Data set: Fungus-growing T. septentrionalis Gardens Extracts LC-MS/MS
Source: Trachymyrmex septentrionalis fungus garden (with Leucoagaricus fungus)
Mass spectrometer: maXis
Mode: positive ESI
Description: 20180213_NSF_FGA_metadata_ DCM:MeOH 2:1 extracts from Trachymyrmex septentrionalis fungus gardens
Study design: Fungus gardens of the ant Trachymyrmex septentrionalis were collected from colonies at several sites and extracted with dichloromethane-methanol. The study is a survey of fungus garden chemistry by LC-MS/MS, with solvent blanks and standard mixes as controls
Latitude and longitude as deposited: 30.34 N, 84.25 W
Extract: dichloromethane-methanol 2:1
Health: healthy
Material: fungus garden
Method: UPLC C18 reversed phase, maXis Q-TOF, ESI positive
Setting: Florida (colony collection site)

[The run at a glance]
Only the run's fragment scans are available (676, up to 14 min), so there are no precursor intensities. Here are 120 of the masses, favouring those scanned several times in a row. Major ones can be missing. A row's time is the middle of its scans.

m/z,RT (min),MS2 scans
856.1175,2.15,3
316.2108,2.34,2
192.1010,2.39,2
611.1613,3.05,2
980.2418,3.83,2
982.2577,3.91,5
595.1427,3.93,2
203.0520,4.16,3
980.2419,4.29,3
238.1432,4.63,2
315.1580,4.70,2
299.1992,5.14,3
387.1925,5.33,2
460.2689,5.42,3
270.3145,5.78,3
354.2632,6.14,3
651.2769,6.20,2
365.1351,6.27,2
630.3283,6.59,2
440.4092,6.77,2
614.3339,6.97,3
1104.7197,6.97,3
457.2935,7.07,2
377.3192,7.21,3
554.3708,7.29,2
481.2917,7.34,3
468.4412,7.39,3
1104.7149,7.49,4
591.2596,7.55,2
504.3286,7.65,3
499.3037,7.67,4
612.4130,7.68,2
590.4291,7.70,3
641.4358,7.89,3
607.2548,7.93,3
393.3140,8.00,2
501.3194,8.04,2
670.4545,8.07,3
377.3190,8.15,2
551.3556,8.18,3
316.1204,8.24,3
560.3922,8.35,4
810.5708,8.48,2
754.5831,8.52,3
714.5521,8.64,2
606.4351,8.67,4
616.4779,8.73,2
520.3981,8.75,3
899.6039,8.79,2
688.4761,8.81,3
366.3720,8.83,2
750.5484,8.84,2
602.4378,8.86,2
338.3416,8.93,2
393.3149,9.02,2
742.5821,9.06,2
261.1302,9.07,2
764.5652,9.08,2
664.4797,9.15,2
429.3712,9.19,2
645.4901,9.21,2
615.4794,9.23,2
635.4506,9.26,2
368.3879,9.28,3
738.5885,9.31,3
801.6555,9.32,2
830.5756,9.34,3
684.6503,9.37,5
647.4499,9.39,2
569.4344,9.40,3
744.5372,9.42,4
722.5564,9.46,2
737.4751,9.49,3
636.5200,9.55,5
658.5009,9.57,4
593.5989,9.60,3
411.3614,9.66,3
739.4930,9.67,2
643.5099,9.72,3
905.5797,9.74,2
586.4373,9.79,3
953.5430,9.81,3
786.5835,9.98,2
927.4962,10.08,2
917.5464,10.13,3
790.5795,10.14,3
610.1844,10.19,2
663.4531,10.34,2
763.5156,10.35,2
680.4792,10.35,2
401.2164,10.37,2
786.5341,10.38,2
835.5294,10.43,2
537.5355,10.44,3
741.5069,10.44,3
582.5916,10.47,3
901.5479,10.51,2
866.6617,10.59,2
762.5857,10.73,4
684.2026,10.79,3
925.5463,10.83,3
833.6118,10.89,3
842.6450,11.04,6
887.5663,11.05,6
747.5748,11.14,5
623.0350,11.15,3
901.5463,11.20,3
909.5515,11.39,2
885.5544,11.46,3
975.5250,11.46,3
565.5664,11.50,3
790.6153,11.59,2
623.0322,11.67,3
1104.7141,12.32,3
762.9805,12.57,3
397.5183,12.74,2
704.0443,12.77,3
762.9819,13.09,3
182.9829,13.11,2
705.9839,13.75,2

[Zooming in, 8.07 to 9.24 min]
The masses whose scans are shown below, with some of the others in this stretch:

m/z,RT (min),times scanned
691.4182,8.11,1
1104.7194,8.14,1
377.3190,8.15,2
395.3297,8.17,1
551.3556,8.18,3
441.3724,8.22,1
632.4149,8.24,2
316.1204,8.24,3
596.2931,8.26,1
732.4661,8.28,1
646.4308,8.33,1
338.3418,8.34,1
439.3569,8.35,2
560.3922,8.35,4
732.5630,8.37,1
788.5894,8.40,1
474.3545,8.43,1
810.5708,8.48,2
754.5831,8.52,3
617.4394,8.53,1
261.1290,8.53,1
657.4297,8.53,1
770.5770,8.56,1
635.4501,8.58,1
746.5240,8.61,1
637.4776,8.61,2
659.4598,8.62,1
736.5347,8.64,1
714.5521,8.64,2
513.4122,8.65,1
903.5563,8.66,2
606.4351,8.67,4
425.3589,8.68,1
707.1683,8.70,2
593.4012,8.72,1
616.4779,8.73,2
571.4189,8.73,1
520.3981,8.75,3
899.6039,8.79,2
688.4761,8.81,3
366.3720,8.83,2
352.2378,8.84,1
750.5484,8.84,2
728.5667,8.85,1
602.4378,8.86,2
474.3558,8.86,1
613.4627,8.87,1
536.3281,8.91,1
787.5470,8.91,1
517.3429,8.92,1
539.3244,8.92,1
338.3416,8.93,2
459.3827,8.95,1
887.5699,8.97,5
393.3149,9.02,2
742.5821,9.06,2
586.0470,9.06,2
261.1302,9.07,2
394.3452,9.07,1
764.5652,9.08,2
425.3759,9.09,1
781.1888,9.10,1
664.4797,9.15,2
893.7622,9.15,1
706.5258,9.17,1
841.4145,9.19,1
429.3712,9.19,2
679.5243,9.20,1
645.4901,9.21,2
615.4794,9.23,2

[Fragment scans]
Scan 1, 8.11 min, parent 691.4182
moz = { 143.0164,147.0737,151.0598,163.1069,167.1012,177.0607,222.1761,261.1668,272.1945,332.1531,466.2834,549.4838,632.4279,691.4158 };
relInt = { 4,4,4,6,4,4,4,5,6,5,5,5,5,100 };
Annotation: Best ion formula, uncertain: C40H60NaO8+. This spectrum alone may not be enough to confirm it.

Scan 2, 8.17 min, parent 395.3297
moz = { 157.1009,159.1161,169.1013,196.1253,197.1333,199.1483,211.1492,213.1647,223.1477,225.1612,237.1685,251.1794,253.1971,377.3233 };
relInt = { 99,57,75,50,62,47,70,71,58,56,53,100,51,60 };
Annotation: Composition C28H43O+; not identified further. Confidence 1.00.
Chance of each structure:
0.31 Cerevisterol, CC(C)C(C)C=CC(C)C1CCC2C3=CC(O)C4(O)CC(O)CCC4(C)C3CCC21C as [M+H-2H2O]+
0.14 ergosta-5,7,22,24(28)-tetraen-3beta-ol, C=C(C=CC(C)C1CCC2C3=CC=C4CC(O)CCC4(C)C3CCC21C)C(C)C as [M+H]+
0.06 2beta,3beta,12alpha-trihydroxyergosta-7,22-diene, CC(C)C(C)C=CC(C)C1CCC2C3=CCC4CC(O)C(O)CC4(C)C3CC(O)C21C as [M+H-2H2O]+
0.49 other

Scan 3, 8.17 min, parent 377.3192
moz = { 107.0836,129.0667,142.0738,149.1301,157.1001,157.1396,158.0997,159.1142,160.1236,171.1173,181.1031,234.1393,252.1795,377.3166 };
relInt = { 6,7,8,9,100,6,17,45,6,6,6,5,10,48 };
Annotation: Composition C28H41+; not identified further. Another ion of the same compound would help confirm this. Confidence 0.97.

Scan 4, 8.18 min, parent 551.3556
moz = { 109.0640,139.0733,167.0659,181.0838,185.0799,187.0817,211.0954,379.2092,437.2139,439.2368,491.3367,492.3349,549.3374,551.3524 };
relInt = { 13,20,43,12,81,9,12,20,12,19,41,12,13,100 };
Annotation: Assigned ions: 379.2092 C19H32NaO6+, 139.0733 C6H12NaO2+. Likely formula C29H52O8 ([M+Na]+, ion C29H52NaO8+). Confidence 0.81.

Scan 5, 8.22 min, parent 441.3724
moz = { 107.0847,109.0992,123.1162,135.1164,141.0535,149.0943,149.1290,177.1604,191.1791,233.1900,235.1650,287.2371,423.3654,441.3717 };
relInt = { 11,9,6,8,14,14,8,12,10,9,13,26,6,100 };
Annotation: Fragment formulas: 287.2371 C20H31O+, 233.1900 C16H25O+, 191.1791 C14H23+, 107.0847 C8H11+. Likely formula C30H48O2 ([M+H]+, ion C30H49O2+).

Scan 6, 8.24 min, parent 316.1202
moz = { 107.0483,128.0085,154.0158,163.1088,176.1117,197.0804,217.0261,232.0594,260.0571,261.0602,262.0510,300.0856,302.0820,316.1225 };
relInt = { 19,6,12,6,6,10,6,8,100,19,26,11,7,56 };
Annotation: Tentatively Bumetrizole, Cc1cc(-n2nc3ccc(Cl)cc3n2)c(O)c(C(C)(C)C)c1 (C17H18ClN3O, [M+H]+). Confidence 0.58. Likely class: Azoles. This scan alone may not settle the call.
Chance of each structure for C17H18ClN3O [M+H]+:
0.58 Bumetrizole, Cc1cc(-n2nc3ccc(Cl)cc3n2)c(O)c(C(C)(C)C)c1
0.42 other

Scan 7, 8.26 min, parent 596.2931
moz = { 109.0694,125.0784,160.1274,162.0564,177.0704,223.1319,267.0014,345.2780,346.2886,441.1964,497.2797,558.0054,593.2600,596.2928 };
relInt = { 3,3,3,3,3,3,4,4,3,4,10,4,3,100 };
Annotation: Not annotated.

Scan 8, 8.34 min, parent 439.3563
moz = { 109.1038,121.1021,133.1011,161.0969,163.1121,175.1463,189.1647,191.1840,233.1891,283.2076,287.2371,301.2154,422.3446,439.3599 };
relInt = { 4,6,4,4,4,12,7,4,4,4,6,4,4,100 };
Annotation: Composition C30H47O2+; not identified further.

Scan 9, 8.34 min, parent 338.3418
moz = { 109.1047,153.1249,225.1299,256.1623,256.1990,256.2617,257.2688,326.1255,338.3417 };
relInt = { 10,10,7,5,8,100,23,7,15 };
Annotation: Best ion formula, uncertain: C22H44NO+. Confidence 0.76.
Chance of each structure for C22H43NO [M+H]+:
0.26 N-cyclohexylhexadecanamide, CCCCCCCCCCCCCCCC(=O)NC1CCCCC1
0.74 other

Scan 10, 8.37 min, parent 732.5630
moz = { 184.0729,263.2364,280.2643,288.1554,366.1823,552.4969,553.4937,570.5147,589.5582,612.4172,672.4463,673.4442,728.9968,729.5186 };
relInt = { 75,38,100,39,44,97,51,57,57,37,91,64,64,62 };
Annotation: Neutral losses: C6H10O5 to 570.5147, C6H12O6 to 552.4969.

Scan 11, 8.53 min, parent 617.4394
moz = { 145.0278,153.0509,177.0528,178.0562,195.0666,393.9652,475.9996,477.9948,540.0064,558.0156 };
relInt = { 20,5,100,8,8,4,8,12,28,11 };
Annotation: Fragments: 195.0666 C10H11O4+, 145.0278 C9H5O2+. Likely formula C37H60O7 ([M+H]+, ion C37H61O7+). Much of the strong signal is not assigned to this ion.

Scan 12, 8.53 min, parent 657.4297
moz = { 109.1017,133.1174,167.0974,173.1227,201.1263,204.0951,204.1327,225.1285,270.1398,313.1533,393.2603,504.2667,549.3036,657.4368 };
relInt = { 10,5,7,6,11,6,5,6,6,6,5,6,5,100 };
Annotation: Best ion formula, uncertain: C37H62NaO8+. Another ion of the same compound would help confirm this. Confidence 0.65.

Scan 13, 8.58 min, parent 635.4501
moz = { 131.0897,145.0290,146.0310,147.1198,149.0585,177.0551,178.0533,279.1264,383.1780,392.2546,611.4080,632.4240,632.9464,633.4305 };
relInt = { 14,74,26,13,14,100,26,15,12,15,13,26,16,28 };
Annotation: Best ion formula, uncertain: C37H63O8+.

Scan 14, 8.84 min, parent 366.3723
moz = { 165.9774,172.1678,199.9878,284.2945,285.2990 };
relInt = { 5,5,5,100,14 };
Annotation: Best ion formula, uncertain: C24H48NO+. This scan alone may not settle the call. Confidence 0.75.

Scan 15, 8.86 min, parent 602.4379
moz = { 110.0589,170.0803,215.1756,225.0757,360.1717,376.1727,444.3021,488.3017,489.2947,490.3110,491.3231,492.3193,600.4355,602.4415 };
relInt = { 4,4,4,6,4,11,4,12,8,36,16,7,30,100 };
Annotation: Best ion formula, uncertain: C34H61NNaO6+. This scan alone may not settle the call. Confidence 0.76.

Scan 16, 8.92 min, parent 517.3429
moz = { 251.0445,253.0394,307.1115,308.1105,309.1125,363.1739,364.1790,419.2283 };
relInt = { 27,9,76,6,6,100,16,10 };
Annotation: Likely formula C31H49O4P ([M+H]+, ion C31H50O4P+). Confidence 0.93.
Chance of each structure for C31H49O4P [M+H]+:
0.14 CC(C)OP(=O)(Oc1ccc(C(C)(C)C)cc1C(C)(C)C)Oc1ccc(C(C)(C)C)cc1C(C)(C)C (in silico)
0.06 CCCOP(=O)(Oc1ccc(C(C)(C)C)cc1C(C)(C)C)Oc1ccc(C(C)(C)C)cc1C(C)(C)C (in silico)
0.80 other

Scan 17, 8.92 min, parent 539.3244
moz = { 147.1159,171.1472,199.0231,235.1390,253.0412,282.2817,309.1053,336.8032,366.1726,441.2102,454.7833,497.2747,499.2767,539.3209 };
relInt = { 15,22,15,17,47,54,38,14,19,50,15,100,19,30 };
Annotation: Appears at about the same time as scan 16, and the two masses fit one molecule, C31H49O4P, as [M+H]+ there and [M+Na]+ here. So this ion is probably C31H49NaO4P+.

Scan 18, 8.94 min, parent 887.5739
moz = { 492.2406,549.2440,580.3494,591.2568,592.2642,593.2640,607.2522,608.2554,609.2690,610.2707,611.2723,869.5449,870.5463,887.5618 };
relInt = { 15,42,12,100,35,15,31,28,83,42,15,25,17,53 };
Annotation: Best ion formula, uncertain: C55H75N4O6+. Confidence 0.73. Likely class: Tetrapyrroles and derivatives. This scan alone may not settle the call.
Chance of each structure for C55H74N4O6 [M+H]+:
0.12 Bacteriochlorophyll B, CC=C1c2cc3[nH]c4c(c3C)C(=O)C(C(=O)OC)c4c3nc(cc4[nH]c(cc(n2)C1C)c(C(C)=O)c4C)C(C)C3CCC(=O)OCC=C(C)CCCC(C)CCCC(C)CCCC(C)C
0.88 other

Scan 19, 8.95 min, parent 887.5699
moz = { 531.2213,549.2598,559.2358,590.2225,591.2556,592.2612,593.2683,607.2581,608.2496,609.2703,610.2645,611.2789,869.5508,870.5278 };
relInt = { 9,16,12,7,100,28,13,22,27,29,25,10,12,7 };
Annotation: Best ion formula, uncertain: C55H75N4O6+.

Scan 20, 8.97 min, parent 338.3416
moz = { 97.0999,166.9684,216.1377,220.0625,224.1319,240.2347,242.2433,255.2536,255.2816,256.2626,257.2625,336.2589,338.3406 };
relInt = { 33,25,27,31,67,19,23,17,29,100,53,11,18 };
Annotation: Best ion formula, uncertain: C22H44NO+. Much of the strong signal is not assigned to this ion.

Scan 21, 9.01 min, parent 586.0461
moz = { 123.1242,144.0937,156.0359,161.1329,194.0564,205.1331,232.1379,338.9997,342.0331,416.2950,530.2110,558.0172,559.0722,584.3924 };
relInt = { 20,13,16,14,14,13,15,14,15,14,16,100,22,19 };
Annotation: Neutral losses: C2H4 to 558.0172. Fragments with one fitting formula: 161.1329 C12H17+.

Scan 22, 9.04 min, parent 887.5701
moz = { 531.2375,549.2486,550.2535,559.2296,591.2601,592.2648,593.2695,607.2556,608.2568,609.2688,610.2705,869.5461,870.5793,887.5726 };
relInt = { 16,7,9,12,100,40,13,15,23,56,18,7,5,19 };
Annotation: Best ion formula, uncertain: C55H75N4O6+. This scan alone may not settle the call. Confidence 0.69.
Chance of each structure for C55H74N4O6 [M+H]+:
0.12 Bacteriochlorophyll B, CC=C1c2cc3[nH]c4c(c3C)C(=O)C(C(=O)OC)c4c3nc(cc4[nH]c(cc(n2)C1C)c(C(C)=O)c4C)C(C)C3CCC(=O)OCC=C(C)CCCC(C)CCCC(C)CCCC(C)C
0.88 other

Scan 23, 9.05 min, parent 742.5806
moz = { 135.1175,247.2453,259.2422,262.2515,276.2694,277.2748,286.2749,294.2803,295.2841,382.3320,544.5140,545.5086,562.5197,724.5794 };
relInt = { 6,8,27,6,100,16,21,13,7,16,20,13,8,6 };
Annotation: Lipid HexCer 36:2;O3 (C42H79NO9, [M+H]+); chains and positions are not fixed. Confidence 0.93.

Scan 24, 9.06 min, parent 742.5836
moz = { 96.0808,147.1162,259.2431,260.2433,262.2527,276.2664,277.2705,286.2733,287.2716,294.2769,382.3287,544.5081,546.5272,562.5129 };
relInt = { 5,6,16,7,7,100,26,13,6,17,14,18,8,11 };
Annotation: Best ion formula, uncertain: C42H80NO9+. This scan alone may not settle the call.

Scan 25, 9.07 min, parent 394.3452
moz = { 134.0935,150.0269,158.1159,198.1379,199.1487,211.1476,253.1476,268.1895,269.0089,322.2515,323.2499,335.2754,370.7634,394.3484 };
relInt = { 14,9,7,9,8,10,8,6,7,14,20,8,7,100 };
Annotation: Best ion formula, uncertain: C28H44N+. This scan alone may not settle the call.

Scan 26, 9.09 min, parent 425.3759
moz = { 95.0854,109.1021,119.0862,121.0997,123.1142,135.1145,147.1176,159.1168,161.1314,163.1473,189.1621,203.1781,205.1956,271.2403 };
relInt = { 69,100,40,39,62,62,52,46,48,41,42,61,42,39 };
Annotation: Composition C30H49O+; not identified further. Confidence 0.98.

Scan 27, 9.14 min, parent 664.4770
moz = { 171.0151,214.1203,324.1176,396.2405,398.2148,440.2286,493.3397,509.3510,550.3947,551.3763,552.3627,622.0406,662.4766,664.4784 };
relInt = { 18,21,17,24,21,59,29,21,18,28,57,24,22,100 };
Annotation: Best ion formula, uncertain: C38H66NO8+. This scan alone may not settle the call. Confidence 0.76.

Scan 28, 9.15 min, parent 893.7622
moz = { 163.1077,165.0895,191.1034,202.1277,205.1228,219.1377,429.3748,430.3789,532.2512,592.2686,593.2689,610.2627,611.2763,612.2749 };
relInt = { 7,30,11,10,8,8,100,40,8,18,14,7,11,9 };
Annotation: Composition C58H101O6+; not identified further. This scan alone may not settle the call. Confidence 0.95.

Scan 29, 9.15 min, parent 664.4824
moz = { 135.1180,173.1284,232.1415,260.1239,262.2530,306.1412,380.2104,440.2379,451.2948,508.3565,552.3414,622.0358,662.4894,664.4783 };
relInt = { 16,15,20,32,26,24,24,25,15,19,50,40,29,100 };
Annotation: Best ion formula, uncertain: C38H66NO8+. This scan alone may not settle the call. Confidence 0.65.

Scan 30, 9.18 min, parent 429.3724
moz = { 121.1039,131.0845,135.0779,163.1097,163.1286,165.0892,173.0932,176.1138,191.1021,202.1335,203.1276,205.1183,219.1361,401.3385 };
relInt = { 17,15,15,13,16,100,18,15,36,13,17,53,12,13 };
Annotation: Composition C29H49O2+; not identified further. Much of the strong signal is not assigned to this ion.

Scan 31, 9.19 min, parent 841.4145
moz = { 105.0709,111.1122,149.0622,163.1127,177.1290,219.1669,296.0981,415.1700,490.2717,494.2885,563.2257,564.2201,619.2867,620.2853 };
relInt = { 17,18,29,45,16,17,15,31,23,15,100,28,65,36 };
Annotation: Tentatively CC(C)(C)c1cc(CCC(=O)OCC(COC(=O)CCc2ccc(O)cc2)(COC(=O)CCc2ccc(O)cc2)COC(=O)CCc2ccc(O)cc2)cc(C(C)(C)C)c1O (C49H60O12, [M+H]+). Confidence 0.59. Likely class: Carboxylic acids and derivatives. This scan alone may not settle the call.
Chance of each structure for C49H60O12 [M+H]+:
0.59 CC(C)(C)c1cc(CCC(=O)OCC(COC(=O)CCc2ccc(O)cc2)(COC(=O)CCc2ccc(O)cc2)COC(=O)CCc2ccc(O)cc2)cc(C(C)(C)C)c1O
0.41 other

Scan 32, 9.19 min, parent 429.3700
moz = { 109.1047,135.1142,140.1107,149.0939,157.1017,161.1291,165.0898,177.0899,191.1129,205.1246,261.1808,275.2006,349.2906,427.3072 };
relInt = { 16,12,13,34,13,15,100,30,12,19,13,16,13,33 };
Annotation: Composition C29H49O2+; not identified further. This scan alone may not settle the call. Much of the strong signal is not assigned to this ion.

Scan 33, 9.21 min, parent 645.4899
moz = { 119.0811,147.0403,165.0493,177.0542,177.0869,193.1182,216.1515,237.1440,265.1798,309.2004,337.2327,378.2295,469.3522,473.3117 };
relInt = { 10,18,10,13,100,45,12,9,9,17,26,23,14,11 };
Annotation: Formula candidates: C32H65N6O7+ 0.09. Fragments with one fitting formula: 119.0811 C4H11N2O2+.

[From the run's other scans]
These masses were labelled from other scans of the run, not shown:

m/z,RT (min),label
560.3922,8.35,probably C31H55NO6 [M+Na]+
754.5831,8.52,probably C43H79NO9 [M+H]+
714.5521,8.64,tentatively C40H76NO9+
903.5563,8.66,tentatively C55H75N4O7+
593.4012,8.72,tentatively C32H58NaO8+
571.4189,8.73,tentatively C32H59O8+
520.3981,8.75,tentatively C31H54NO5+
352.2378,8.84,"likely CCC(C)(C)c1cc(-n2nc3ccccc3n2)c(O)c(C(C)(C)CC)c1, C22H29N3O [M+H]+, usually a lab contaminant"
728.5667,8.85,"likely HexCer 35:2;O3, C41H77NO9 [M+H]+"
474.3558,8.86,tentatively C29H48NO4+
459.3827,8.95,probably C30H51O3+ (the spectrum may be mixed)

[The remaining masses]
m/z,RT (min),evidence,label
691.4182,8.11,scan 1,tentatively C40H60NaO8+
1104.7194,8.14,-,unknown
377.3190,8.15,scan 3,probably C28H41+
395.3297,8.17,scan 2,C28H43O+
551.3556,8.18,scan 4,probably C29H52O8 [M+Na]+
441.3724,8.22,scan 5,probably C30H48O2 [M+H]+
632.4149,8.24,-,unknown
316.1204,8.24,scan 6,"tentatively Bumetrizole, C17H18ClN3O [M+H]+, usually a lab contaminant"
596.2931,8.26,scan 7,unknown
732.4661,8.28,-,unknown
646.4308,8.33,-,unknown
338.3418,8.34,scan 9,tentatively C22H44NO+
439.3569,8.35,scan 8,probably C30H47O2+
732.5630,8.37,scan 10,unknown
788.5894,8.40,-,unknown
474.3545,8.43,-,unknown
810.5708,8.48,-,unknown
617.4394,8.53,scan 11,probably C37H60O7 [M+H]+ (the spectrum may be mixed)
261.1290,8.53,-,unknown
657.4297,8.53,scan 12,tentatively C37H62NaO8+
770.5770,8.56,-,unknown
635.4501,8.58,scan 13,tentatively C37H63O8+
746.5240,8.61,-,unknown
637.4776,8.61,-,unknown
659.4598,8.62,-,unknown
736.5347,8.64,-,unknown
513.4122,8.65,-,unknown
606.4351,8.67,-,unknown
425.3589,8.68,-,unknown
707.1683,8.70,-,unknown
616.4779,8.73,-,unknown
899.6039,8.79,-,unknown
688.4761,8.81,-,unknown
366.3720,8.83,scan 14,tentatively C24H48NO+
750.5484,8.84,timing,probably [M+Na]+ of the molecule that gives 728.5667 (likely HexCer 35:2;O3)
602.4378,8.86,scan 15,tentatively C34H61NNaO6+
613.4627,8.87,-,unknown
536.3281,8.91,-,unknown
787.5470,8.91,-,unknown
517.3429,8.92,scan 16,probably C31H49O4P [M+H]+
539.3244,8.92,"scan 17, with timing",probably [M+Na]+ of the molecule that gives 517.3429 (C31H49O4P)
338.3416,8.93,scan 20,tentatively C22H44NO+ (the spectrum may be mixed)
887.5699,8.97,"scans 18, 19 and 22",tentatively C55H75N4O6+
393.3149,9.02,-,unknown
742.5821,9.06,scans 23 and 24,"HexCer 36:2;O3, C42H79NO9 [M+H]+"
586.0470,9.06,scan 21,unknown
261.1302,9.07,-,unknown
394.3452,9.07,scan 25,tentatively C28H44N+
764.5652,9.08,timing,probably [M+Na]+ of the molecule that gives 742.5821 (HexCer 36:2;O3)
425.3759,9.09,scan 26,C30H49O+
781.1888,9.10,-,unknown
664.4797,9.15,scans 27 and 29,tentatively C38H66NO8+
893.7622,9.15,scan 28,probably C58H101O6+
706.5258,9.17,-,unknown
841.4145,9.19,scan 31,"tentatively CC(C)(C)c1cc(CCC(=O)OCC(COC(=O)CCc2ccc(O)cc2)(COC(=O)CCc2ccc(O)cc2)COC(=O)CCc2ccc(O)cc2)cc(C(C)(C)C)c1O, C49H60O12 [M+H]+, usually a lab contaminant"
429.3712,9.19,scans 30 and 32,probably C29H49O2+ (the spectrum may be mixed)
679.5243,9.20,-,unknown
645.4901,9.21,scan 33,unknown
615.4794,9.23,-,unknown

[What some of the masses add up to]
- At 8.85 min, 2 masses probably come from one molecule, likely HexCer 35:2;O3 (C41H77NO9): 728.5667 [M+H]+ and 750.5484 [M+Na]+.
- At 8.92 min, 2 masses probably come from one molecule, C31H49O4P: 517.3429 [M+H]+ and 539.3244 [M+Na]+.
- At 9.06 min, 2 masses probably come from one molecule, HexCer 36:2;O3 (C42H79NO9): 742.5821 [M+H]+ and 764.5652 [M+Na]+.